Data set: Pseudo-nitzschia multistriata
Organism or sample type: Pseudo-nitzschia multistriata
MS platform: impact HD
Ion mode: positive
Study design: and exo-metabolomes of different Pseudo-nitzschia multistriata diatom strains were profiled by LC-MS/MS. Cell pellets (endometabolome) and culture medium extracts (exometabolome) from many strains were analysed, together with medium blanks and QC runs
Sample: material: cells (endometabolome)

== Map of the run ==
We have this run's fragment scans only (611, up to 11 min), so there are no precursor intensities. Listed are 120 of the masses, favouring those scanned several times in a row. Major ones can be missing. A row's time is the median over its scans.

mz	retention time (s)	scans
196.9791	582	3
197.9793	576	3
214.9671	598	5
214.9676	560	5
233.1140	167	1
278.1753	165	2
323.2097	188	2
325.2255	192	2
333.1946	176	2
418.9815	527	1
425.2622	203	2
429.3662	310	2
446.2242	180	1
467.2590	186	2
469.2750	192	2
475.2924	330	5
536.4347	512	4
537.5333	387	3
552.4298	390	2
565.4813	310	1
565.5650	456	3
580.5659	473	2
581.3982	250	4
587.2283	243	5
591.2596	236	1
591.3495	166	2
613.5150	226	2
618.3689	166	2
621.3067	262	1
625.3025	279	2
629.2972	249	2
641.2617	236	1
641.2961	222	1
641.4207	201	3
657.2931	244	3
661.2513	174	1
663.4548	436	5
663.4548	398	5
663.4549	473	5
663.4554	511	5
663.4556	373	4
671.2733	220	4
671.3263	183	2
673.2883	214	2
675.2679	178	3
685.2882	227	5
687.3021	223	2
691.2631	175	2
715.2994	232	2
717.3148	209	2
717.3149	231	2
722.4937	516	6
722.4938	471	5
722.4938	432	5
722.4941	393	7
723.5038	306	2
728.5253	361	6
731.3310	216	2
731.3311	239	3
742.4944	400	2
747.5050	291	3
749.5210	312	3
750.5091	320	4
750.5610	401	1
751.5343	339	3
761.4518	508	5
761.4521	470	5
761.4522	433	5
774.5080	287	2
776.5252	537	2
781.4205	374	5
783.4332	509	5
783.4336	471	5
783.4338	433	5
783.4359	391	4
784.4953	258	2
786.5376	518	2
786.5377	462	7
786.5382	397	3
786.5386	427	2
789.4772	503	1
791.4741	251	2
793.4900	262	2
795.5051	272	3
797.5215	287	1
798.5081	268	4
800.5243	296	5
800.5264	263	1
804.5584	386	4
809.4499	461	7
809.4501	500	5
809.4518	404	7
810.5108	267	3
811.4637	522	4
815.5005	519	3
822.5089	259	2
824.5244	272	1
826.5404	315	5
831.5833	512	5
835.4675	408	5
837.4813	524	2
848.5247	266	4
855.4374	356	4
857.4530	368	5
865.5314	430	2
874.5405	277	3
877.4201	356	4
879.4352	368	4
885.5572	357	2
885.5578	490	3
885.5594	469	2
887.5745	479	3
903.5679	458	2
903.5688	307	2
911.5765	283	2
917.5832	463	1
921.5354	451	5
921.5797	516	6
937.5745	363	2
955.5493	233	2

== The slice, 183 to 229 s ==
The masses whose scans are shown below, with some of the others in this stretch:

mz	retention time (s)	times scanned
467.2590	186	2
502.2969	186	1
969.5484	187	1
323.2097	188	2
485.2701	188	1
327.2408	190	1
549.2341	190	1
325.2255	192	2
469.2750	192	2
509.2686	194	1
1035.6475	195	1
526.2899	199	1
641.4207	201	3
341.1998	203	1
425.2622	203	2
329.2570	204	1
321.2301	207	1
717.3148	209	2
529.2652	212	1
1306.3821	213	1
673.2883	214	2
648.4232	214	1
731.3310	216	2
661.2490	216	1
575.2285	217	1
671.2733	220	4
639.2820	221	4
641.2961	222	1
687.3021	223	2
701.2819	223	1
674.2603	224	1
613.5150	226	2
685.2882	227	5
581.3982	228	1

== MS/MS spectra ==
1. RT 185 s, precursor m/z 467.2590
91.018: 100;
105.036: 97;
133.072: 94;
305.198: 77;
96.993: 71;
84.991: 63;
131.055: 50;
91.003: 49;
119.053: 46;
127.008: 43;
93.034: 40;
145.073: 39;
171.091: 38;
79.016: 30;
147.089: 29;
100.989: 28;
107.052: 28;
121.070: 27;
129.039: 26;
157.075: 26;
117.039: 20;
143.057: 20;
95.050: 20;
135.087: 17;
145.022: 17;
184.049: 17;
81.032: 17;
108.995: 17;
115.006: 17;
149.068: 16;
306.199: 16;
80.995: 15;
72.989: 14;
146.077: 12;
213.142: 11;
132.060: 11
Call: Fragments with one fitting formula: 171.091 C11H11N2+, 93.034 C6H5O+.

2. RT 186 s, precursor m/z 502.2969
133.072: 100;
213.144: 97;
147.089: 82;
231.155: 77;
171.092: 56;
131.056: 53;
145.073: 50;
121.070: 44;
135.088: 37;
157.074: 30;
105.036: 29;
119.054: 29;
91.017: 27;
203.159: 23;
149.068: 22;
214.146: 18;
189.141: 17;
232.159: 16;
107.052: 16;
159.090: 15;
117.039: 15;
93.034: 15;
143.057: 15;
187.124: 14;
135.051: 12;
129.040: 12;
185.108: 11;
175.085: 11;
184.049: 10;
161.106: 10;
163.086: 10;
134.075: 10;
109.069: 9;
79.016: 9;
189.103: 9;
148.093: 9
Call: Fragments with one fitting formula: 171.092 C11H11N2+, 93.034 C6H5O+.

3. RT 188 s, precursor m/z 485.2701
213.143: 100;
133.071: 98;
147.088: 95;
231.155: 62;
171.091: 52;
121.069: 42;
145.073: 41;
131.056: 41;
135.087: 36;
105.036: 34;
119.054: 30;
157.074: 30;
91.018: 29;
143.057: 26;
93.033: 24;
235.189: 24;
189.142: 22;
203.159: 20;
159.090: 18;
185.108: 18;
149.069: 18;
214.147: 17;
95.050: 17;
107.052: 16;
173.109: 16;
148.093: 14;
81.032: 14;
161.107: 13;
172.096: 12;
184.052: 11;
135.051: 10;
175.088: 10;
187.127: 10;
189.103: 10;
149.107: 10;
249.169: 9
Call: Fragments with one fitting formula: 171.091 C11H11N2+, 149.107 C9H13N2+, 93.033 C6H5O+.

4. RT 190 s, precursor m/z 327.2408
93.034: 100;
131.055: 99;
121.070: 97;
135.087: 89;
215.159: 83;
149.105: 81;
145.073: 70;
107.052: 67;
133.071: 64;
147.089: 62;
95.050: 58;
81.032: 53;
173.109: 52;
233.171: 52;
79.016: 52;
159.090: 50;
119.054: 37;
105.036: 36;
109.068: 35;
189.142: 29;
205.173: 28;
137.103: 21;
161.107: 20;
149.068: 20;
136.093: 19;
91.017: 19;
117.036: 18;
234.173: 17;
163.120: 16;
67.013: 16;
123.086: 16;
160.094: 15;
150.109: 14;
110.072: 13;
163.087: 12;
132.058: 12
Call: Fragments with one fitting formula: 161.107 C10H13N2+, 95.050 C6H7O+, 93.034 C6H5O+.

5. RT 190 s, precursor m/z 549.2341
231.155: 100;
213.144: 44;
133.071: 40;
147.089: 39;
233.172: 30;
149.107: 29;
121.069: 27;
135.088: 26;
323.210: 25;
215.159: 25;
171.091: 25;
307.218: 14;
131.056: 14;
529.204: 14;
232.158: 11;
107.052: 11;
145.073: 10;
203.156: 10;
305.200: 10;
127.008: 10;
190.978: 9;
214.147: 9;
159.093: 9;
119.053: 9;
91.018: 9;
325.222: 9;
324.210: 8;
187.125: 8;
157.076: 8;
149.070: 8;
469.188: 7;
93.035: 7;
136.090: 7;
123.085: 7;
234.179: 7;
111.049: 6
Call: Fragments with one fitting formula: 171.091 C11H11N2+, 157.076 C10H9N2+.

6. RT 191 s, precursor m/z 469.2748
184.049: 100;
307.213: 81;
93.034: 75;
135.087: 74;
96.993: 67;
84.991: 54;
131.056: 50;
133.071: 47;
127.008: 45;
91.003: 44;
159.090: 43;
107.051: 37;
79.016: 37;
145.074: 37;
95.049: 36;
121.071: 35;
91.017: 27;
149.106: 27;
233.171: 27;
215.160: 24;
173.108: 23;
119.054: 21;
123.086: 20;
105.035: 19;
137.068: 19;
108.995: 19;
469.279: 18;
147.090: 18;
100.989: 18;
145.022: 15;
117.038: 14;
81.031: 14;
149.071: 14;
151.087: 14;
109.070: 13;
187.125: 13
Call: Fragments with one fitting formula: 173.108 C11H13N2+, 151.087 C8H11N2O+, 95.049 C6H7O+, 93.034 C6H5O+.

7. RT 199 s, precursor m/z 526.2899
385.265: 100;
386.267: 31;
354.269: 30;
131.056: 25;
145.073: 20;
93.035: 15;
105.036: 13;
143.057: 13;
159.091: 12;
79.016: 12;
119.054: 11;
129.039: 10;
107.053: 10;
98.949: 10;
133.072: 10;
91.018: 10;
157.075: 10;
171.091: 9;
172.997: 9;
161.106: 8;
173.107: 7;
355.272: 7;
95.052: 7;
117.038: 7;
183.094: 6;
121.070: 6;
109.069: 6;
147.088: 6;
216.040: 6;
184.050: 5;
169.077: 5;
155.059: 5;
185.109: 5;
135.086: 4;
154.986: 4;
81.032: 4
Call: Fragments with one fitting formula: 173.107 C11H13N2+, 171.091 C11H11N2+.

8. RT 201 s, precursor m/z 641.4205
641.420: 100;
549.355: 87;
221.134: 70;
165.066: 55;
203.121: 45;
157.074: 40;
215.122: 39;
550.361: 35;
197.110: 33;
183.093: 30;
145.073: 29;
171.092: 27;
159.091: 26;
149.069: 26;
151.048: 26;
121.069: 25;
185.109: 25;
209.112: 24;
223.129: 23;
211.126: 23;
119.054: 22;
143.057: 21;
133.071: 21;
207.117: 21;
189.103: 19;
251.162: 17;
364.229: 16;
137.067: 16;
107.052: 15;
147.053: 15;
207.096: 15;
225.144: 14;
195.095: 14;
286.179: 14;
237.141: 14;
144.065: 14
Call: Not annotated.

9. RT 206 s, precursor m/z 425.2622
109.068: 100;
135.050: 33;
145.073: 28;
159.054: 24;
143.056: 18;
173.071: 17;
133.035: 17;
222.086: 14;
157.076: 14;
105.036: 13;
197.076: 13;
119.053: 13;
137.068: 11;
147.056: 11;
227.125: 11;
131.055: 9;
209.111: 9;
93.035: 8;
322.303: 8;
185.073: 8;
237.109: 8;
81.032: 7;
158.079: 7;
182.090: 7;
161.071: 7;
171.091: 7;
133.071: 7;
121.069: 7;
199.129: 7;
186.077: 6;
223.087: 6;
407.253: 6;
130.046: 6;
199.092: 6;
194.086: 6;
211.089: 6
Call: Fragments with one fitting formula: 157.076 C10H9N2+.

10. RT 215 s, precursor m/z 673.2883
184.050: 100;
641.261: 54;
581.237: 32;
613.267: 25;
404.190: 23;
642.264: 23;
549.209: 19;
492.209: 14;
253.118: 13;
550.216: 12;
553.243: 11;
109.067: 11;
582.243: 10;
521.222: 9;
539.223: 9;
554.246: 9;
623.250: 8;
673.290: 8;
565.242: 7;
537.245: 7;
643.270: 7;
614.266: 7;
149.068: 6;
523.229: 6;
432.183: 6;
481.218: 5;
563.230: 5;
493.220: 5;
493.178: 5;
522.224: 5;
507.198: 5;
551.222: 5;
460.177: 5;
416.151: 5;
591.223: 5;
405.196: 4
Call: Ion C36H41N4O9+, likely [M+H]+ of C36H40N4O9; structure open.
Peak assignments: 184.050 C10H6N3O+; 253.118 C12H17N2O4+; 404.190 C16H28N4O8+•; 481.218 C23H33N2O9+; 492.209 C34H26N3O+; 493.220 C24H33N2O9+; 522.224 C28H32N3O7+; 549.209 C29H31N3O8+•; 581.237 C30H35N3O9+•; 582.243 C30H36N3O9+; 591.223 C34H31N4O6+; 623.250 C35H35N4O7+; 641.261 C35H37N4O8+; 673.290 C36H41N4O9+ (precursor)

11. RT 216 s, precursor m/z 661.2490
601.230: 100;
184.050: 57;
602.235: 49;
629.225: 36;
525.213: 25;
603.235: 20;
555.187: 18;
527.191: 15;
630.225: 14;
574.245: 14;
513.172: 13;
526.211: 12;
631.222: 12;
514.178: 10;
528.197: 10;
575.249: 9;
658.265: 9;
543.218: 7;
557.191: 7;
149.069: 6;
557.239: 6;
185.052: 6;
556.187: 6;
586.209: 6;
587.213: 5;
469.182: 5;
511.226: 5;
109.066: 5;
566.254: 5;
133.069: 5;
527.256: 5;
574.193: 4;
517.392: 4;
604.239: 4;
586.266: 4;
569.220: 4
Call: Tentative composition C31H42NaO14+. This scan alone may not settle the call.
Peak assignments: 184.050 C10H9NaO2+•; 469.182 C24H30NaO8+; 513.172 C25H30NaO10+; 525.213 C29H33O9+; 527.191 C28H31O10+; 543.218 C27H36NaO10+; 555.187 C29H31O11+; 557.239 C30H37O10+; 569.220 C25H38NaO13+; 575.249 C30H39O11+; 587.213 C30H35O12+; 601.230 C31H37O12+

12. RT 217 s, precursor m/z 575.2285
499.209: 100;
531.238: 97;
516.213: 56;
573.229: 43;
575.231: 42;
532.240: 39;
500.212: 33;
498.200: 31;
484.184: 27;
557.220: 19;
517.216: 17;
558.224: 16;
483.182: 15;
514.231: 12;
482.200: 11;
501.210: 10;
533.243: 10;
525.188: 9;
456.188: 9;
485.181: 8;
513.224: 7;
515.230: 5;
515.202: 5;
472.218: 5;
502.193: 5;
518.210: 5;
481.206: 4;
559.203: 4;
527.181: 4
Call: Precursor loses CO2 to 531.238. Ranked ion formulas (unconfirmed): C32H30F3N4O3+, score 0.15.

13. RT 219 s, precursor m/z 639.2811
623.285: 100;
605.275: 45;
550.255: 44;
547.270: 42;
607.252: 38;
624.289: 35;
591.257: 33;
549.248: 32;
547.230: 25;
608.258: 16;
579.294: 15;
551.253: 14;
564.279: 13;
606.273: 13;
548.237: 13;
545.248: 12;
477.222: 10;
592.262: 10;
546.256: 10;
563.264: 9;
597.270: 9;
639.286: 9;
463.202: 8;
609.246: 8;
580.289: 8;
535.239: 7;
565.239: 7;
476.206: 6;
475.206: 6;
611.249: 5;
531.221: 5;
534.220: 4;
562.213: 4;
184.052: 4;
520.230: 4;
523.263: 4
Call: Tentative composition C36H39N4O7+. This scan alone may not settle the call.

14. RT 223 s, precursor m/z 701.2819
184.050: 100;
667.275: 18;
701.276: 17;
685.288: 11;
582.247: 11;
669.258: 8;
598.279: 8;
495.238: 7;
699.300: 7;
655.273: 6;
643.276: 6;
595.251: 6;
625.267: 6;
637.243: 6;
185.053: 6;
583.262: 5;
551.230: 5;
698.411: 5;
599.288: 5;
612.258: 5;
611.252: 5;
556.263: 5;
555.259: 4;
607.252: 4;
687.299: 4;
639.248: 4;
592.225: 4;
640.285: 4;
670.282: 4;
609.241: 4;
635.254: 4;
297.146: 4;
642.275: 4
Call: Ranked ion formulas (unconfirmed): C37H41N4O10+, score 0.11.

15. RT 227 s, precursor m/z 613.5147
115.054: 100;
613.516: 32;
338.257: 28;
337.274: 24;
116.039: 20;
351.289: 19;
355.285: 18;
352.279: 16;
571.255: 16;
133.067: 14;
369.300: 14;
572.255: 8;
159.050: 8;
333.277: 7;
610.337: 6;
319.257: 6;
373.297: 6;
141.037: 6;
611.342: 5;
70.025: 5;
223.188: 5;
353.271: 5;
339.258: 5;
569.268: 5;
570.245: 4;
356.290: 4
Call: Fragments with one fitting formula: 115.054 C9H7+. Ranked ion formulas (unconfirmed): C35H69N2O6+, score 0.08.

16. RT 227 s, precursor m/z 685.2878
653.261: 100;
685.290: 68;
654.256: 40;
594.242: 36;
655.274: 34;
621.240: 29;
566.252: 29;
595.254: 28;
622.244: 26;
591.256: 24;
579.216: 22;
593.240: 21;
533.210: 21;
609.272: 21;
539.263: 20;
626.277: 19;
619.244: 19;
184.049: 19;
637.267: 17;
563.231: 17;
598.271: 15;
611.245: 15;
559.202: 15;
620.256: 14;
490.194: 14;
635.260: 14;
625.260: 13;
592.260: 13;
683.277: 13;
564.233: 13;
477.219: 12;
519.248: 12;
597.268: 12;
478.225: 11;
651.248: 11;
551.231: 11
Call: Ion C37H41N4O9+, likely [M+H]+ of C37H40N4O9; structure open. This scan alone may not settle the call.
Peak assignments: 477.219 C34H27N3+•; 478.225 C31H30N2O3+•; 519.248 C30H35N2O6+; 533.210 C36H27N3O2+•; 551.231 C34H33NO6+•; 563.231 C35H33NO6+•; 564.233 C30H34N3O8+; 591.256 C32H37N3O8+•; 593.240 C34H33N4O6+; 595.254 C34H35N4O6+; 609.272 C35H37N4O6+; 637.267 C36H37N4O7+; 653.261 C36H37N4O8+; 655.274 C36H39N4O8+; 685.290 C37H41N4O9+ (precursor)

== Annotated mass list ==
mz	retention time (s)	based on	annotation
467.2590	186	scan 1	unknown
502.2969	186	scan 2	unknown
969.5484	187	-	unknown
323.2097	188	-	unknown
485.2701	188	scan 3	unknown
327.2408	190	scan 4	unknown
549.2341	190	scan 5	unknown
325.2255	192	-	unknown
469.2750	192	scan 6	unknown
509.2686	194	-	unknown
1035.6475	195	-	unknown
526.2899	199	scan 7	unknown
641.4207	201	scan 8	unknown
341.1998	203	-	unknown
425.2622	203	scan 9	unknown
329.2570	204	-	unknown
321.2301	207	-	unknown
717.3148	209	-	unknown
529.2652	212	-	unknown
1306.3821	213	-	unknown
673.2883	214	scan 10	probably C36H40N4O9 [M+H]+
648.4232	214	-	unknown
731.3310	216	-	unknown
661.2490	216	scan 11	tentatively C31H42NaO14+
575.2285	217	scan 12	unknown
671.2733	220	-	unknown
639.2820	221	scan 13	tentatively C36H39N4O7+
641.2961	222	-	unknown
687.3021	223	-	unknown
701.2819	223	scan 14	unknown
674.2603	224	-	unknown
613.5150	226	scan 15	unknown
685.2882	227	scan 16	probably C37H40N4O9 [M+H]+
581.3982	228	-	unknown